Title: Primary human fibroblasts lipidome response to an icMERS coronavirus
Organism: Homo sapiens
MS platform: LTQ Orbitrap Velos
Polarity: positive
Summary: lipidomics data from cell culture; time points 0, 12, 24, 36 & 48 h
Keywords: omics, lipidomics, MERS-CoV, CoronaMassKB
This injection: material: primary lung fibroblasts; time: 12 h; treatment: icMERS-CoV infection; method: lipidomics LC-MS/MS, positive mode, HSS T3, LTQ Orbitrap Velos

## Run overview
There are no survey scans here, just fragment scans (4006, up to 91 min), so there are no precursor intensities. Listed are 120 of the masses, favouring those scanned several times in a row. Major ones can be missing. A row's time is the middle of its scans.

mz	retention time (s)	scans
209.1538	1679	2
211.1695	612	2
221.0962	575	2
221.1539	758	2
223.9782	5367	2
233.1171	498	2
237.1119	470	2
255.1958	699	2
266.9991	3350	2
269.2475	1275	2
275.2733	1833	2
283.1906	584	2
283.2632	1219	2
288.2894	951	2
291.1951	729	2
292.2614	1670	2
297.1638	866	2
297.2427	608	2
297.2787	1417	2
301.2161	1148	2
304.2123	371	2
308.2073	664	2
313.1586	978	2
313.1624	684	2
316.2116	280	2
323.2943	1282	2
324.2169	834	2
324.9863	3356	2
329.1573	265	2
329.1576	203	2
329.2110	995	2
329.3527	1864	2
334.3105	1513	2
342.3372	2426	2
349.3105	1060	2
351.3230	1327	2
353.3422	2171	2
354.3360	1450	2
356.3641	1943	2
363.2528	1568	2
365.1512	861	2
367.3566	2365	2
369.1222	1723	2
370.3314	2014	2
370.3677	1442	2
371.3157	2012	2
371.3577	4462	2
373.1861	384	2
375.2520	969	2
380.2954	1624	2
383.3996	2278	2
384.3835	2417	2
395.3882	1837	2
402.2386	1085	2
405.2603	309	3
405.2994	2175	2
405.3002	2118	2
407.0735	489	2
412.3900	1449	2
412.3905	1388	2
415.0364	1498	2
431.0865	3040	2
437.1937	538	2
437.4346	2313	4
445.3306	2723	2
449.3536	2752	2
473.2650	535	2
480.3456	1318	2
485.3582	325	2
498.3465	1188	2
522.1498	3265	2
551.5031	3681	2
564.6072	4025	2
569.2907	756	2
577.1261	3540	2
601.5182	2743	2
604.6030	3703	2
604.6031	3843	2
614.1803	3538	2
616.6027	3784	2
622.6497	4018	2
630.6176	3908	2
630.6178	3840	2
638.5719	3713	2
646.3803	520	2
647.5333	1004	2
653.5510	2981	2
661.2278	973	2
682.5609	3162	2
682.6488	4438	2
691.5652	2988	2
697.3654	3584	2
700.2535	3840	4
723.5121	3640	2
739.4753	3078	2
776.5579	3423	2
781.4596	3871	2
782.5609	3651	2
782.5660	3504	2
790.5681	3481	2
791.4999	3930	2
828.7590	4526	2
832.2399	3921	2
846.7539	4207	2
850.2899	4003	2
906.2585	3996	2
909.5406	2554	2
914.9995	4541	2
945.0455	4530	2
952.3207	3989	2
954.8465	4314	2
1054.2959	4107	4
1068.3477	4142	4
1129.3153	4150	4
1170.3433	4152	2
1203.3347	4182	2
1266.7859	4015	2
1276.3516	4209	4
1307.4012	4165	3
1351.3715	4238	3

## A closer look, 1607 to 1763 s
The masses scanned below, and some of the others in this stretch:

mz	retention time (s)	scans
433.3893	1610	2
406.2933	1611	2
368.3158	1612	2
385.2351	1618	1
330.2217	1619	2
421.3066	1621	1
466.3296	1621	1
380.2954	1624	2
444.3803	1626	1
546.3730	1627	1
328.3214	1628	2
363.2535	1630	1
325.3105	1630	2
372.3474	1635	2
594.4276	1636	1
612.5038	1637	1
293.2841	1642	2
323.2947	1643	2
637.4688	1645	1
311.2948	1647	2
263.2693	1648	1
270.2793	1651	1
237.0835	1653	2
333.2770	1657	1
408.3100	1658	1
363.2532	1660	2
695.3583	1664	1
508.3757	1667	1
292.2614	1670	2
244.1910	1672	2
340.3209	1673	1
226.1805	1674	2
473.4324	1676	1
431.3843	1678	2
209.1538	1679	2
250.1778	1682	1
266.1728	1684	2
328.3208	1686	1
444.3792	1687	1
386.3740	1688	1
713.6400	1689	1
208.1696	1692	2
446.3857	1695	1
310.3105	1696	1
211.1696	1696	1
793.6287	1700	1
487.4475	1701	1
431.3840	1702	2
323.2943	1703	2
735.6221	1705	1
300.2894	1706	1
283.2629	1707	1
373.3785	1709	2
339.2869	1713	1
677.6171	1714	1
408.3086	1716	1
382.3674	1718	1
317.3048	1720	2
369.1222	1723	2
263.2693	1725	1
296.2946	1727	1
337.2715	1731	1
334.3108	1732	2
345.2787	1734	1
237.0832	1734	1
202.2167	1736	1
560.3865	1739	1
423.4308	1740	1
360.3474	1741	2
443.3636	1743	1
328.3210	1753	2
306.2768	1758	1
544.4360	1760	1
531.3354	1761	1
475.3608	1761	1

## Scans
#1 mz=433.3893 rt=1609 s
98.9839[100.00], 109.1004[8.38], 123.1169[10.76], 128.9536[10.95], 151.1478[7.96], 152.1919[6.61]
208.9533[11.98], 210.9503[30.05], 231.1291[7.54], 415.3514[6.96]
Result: By mass alone: 151.1478 C11H19+, 123.1169 C9H15+. No formula scored well. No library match.

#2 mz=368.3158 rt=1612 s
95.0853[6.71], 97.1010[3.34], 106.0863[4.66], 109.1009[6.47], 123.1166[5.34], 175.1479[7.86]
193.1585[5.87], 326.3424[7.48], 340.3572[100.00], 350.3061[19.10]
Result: Tentative composition C22H42NO3+. Some main peaks are unassigned, so the spectrum may be mixed.

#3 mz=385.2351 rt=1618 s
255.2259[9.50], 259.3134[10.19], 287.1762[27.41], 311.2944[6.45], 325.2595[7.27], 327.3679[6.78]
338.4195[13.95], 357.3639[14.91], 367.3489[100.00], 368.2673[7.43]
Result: The ion is C22H34NaO4+. This ion alone may not settle the call.

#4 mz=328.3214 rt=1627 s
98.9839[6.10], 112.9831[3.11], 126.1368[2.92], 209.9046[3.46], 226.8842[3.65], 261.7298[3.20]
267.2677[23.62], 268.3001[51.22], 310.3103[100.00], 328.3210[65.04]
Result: C20H42NO2+; most likely C20H41NO2 as [M+H]+. No structure assigned.
Structure candidates for C20H41NO2 [M+H]+, most likely first:
N-[(2S,3R)-3-hydroxyoctadecan-2-yl]acetamide, CCCCCCCCCCCCCCCC(O)C(C)NC(C)=O: 10%
N-(18-hydroxyoctadecyl)acetamide, CC(=O)NCCCCCCCCCCCCCCCCCCO: 7%
NAE 18:0, CCCCCCCCCCCCCCCCCC(=O)NCCO: 4%
not listed: 79%
Annotated peaks:
267.2677 = C18H35O+
268.3001 = C18H38N+
310.3103 = C20H40NO+
328.3210 = C20H42NO2+ (precursor)

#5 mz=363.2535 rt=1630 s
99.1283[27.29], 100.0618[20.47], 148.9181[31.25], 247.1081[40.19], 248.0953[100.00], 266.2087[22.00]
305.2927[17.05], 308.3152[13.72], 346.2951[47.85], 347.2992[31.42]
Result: Tentative composition C22H35O4+. This scan alone may not settle the call. Some main peaks are unassigned, so the spectrum may be mixed.

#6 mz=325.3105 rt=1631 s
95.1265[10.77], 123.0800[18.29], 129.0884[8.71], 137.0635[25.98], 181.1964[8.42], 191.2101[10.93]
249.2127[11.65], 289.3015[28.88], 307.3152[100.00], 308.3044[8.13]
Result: The ion is C21H41O2+. This scan alone may not settle the call. Some main peaks are unassigned, so the spectrum may be mixed.

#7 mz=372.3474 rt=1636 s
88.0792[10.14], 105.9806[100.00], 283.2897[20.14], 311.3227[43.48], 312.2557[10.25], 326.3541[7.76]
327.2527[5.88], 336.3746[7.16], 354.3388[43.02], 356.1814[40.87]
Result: Tentative composition C22H46NO3+. Some main peaks are unassigned, so the spectrum may be mixed.

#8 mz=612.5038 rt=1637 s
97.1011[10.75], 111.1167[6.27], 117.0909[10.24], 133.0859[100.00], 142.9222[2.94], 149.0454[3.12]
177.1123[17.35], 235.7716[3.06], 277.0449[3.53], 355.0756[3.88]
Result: Tentatively CCCCCCCCCCCCCCCCOCCOCCOCCOCCOCCOCCOCCOCCO or a related isomer (C32H66O9, [M+NH4]+). Likely class: Organooxygen compounds.
Structure candidates for C32H66O9 [M+NH4]+, most likely first:
CCCCCCCCCCCCCCCCOCCOCCOCCOCCOCCOCCOCCOCCO: 31%
not listed: 69%
Annotated peaks:
97.1011 = C7H13+
111.1167 = C8H15+
117.0909 = C6H13O2+

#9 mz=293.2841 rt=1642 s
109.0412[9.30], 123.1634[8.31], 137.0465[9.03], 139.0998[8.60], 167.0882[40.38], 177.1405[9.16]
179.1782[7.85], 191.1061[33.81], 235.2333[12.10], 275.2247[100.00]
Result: Tentative composition C20H37O+. This scan alone may not settle the call. Some main peaks are unassigned, so the spectrum may be mixed.

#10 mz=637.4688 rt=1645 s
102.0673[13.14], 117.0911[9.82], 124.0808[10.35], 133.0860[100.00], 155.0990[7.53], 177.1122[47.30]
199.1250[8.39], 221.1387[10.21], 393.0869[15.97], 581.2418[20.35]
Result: By mass alone: 133.0860 C6H13O3+, 117.0911 C6H13O2+. No formula scored well. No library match.

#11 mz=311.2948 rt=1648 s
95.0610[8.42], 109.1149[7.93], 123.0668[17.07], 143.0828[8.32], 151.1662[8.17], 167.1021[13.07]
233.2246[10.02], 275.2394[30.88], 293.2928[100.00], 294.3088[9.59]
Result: Tentative composition C20H39O2+. This scan alone may not settle the call. Some main peaks are unassigned, so the spectrum may be mixed.

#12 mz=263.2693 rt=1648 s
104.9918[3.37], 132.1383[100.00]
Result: Tentative composition C14H35N2O2+.
Annotated peaks:
132.1383 = C7H18NO+

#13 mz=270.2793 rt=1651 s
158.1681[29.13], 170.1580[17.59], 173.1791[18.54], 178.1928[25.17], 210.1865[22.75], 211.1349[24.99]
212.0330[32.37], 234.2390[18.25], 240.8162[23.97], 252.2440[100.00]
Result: Tentative composition C17H36NO+. Some main peaks are unassigned, so the spectrum may be mixed.

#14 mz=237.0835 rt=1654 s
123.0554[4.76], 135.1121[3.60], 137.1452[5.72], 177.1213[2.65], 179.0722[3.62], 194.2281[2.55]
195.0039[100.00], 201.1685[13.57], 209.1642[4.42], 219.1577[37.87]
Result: Likely inorganic or metal-containing ion. This scan alone may not settle the call.

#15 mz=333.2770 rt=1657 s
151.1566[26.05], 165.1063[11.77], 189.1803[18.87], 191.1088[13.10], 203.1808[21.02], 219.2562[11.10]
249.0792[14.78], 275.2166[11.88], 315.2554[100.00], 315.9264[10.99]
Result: Tentative composition C20H38NaO2+. This ion alone may not settle the call. Some main peaks are unassigned, so the spectrum may be mixed.

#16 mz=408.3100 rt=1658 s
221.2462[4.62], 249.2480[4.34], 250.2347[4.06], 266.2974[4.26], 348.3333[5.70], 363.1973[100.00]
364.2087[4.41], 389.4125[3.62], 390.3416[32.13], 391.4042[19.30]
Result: Tentative composition C24H42NO4+. This scan alone may not settle the call. Some main peaks are unassigned, so the spectrum may be mixed.

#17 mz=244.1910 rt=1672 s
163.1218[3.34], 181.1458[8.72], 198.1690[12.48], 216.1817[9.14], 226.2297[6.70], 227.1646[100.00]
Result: Tentative composition C13H26NO3+. This ion alone may not settle the call.
Annotated peaks:
227.1646 = C13H23O3+

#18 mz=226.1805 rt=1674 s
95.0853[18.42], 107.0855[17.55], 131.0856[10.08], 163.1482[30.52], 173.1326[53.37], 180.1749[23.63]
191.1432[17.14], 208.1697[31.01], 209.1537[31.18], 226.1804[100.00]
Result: The ion is C13H24NO2+.
Annotated peaks:
95.0853 = C7H11+
107.0855 = C8H11+
131.0856 = C10H11+
163.1482 = C12H19+
173.1326 = C13H17+
180.1749 = C12H22N+
191.1432 = C13H19O+
208.1697 = C13H22NO+
209.1537 = C13H21O2+
226.1804 = C13H24NO2+ (precursor)

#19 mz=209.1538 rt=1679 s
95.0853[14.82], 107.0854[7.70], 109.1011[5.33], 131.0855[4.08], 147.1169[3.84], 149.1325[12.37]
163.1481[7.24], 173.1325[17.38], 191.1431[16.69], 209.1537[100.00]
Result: The ion is C13H21O2+.
Annotated peaks:
95.0853 = C7H11+
107.0854 = C8H11+
109.1011 = C8H13+
131.0855 = C10H11+
147.1169 = C11H15+
149.1325 = C11H17+
163.1481 = C12H19+
173.1325 = C13H17+
191.1431 = C13H19O+
209.1537 = C13H21O2+ (precursor)

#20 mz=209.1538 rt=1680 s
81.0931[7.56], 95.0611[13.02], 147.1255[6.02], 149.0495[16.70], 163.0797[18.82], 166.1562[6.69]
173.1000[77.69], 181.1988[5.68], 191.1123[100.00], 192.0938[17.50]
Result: The ion is C13H21O2+. This scan alone may not settle the call. Some main peaks are unassigned, so the spectrum may be mixed.

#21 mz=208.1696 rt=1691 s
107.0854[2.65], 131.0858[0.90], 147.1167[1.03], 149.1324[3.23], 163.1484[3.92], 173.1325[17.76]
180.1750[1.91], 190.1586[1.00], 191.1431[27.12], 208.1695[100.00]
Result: The ion is C13H22NO+.
Annotated peaks:
107.0854 = C8H11+
149.1324 = C11H17+
163.1484 = C12H19+
173.1325 = C13H17+
180.1750 = C12H22N+
191.1431 = C13H19O+
208.1695 = C13H22NO+ (precursor)

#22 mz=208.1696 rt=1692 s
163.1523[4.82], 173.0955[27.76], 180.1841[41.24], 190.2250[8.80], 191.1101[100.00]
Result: Tentative composition C13H22NO+. Some main peaks are unassigned, so the spectrum may be mixed.

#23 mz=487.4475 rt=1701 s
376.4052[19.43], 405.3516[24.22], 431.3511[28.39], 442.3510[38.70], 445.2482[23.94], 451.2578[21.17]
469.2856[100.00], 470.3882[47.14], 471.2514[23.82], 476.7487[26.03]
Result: No formula scored well. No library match.

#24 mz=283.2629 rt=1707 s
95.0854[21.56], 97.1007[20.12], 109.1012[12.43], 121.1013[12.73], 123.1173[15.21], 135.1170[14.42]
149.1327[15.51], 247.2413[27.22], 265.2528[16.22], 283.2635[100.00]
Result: C18H35O2+; most likely C18H34O2 as [M+H]+. No structure assigned.
Annotated peaks:
95.0854 = C7H11+
97.1007 = C7H13+
109.1012 = C8H13+
121.1013 = C9H13+
123.1173 = C9H15+
135.1170 = C10H15+
149.1327 = C11H17+
247.2413 = C18H31+
265.2528 = C18H33O+
283.2635 = C18H35O2+ (precursor)

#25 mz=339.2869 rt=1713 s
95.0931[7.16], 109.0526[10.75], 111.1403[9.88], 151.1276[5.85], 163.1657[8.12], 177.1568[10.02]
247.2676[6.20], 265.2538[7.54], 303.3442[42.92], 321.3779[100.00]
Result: Tentative composition C19H40NaO3+. This ion alone may not settle the call.

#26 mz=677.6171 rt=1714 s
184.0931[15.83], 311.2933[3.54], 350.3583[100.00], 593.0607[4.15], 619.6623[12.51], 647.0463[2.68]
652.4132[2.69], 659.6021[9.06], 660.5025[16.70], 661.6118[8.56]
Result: Tentative composition C40H82N2NaO4+. This ion alone may not settle the call. Some main peaks are unassigned, so the spectrum may be mixed.

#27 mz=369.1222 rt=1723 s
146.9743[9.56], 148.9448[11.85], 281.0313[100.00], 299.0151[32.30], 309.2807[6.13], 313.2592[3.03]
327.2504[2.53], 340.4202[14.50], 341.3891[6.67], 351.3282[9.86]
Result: Likely siloxane background ion. This scan alone may not settle the call.

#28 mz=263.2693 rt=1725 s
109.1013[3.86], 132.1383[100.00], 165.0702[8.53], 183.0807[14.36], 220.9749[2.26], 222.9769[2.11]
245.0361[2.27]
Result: Tentative composition C14H35N2O2+.
Annotated peaks:
132.1383 = C7H18NO+

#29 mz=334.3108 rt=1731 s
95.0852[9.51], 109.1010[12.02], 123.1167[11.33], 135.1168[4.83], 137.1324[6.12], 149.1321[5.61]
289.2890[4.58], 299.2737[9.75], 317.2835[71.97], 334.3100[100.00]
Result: The ion is C22H40NO+.
Annotated peaks:
95.0852 = C7H11+
109.1010 = C8H13+
123.1167 = C9H15+
135.1168 = C10H15+
137.1324 = C10H17+
149.1321 = C11H17+
289.2890 = C21H37+
299.2737 = C22H35+
317.2835 = C22H37O+
334.3100 = C22H40NO+ (precursor)

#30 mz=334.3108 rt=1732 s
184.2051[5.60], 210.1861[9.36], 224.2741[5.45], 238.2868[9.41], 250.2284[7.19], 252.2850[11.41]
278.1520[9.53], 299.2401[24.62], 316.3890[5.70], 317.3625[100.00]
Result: Tentative composition C22H40NO+. Some main peaks are unassigned, so the spectrum may be mixed.

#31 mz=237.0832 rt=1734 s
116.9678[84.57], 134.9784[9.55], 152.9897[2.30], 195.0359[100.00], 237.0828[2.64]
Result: Likely inorganic or metal-containing ion.

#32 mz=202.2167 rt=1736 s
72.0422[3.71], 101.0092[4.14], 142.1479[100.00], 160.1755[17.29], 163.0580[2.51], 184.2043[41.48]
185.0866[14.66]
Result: Tentative composition C12H28NO+. Some main peaks are unassigned, so the spectrum may be mixed.

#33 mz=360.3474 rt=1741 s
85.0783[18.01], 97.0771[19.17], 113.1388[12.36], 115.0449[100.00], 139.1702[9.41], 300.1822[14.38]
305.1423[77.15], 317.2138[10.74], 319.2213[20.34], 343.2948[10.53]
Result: Tentative composition C21H46NO3+. Some main peaks are unassigned, so the spectrum may be mixed.

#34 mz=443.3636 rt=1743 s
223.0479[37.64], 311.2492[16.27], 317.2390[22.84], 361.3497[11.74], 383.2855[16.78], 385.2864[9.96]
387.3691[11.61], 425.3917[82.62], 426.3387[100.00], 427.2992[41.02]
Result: Tentative composition C28H47N2O2+.

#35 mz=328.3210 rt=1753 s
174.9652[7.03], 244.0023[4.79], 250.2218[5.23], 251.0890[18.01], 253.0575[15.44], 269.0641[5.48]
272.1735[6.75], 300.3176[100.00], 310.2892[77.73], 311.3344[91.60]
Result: Tentative composition C20H42NO2+. Some main peaks are unassigned, so the spectrum may be mixed.

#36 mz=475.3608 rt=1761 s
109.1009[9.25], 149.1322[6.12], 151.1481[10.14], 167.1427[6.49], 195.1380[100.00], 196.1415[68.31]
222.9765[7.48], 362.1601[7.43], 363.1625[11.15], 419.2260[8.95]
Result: By mass alone: 151.1481 C11H19+, 149.1322 C11H17+, 109.1009 C8H13+. No formula scored well. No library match.

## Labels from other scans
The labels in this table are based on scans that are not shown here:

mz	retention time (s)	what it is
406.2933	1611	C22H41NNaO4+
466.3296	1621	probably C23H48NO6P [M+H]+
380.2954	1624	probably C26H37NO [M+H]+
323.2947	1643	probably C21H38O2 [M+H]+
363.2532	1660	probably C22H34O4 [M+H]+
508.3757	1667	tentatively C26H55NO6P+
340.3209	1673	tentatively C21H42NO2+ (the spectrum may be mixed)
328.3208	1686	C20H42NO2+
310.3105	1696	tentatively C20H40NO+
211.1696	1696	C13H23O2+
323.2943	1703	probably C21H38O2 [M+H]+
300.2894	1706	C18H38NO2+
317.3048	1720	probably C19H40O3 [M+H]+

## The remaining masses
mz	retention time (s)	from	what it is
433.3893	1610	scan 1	unknown
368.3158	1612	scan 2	tentatively C22H42NO3+ (the spectrum may be mixed)
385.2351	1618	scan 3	probably C22H34NaO4+
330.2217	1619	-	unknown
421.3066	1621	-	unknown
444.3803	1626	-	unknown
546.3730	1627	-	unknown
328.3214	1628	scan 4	probably C20H41NO2 [M+H]+
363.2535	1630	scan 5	tentatively C22H35O4+ (the spectrum may be mixed)
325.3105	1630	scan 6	probably C21H41O2+ (the spectrum may be mixed)
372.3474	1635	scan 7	tentatively C22H46NO3+ (the spectrum may be mixed)
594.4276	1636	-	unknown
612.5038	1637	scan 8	tentatively CCCCCCCCCCCCCCCCOCCOCCOCCOCCOCCOCCOCCOCCO or an isomer, C32H66O9 [M+NH4]+, usually a lab contaminant
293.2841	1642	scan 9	tentatively C20H37O+ (the spectrum may be mixed)
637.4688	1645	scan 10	unknown
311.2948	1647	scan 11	tentatively C20H39O2+ (the spectrum may be mixed)
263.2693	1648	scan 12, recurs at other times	tentatively C14H35N2O2+ (perhaps background, or a peak's tail)
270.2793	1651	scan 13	tentatively C17H36NO+ (the spectrum may be mixed)
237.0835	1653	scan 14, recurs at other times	probably an inorganic or metal-containing ion (perhaps background, or a peak's tail)
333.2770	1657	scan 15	tentatively C20H38NaO2+ (the spectrum may be mixed)
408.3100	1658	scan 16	tentatively C24H42NO4+ (the spectrum may be mixed)
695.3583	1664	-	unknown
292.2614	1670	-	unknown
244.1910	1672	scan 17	tentatively C13H26NO3+
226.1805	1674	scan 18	C13H24NO2+
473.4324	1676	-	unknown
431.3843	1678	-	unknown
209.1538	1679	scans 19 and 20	C13H21O2+
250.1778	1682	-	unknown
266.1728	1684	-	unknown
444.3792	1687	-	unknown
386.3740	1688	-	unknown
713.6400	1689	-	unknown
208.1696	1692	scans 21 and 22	C13H22NO+
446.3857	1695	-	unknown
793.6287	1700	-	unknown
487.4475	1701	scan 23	unknown
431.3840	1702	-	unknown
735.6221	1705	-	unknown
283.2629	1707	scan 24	probably C18H34O2 [M+H]+
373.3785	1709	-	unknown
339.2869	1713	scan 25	tentatively C19H40NaO3+
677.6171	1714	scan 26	tentatively C40H82N2NaO4+ (the spectrum may be mixed)
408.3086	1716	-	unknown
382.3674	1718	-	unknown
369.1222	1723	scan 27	probably a siloxane background ion
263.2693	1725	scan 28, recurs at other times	tentatively C14H35N2O2+ (perhaps background, or a peak's tail)
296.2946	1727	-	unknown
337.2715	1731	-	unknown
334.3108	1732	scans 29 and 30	C22H40NO+
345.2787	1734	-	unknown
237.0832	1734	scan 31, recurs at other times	probably an inorganic or metal-containing ion (perhaps background, or a peak's tail)
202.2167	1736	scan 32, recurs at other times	tentatively C12H28NO+ (the spectrum may be mixed) (perhaps background, or a peak's tail)
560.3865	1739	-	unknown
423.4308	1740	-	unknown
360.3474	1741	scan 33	tentatively C21H46NO3+ (the spectrum may be mixed)
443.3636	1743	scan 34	tentatively C28H47N2O2+
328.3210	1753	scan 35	tentatively C20H42NO2+ (the spectrum may be mixed)
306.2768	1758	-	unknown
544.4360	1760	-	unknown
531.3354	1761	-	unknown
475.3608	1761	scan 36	unknown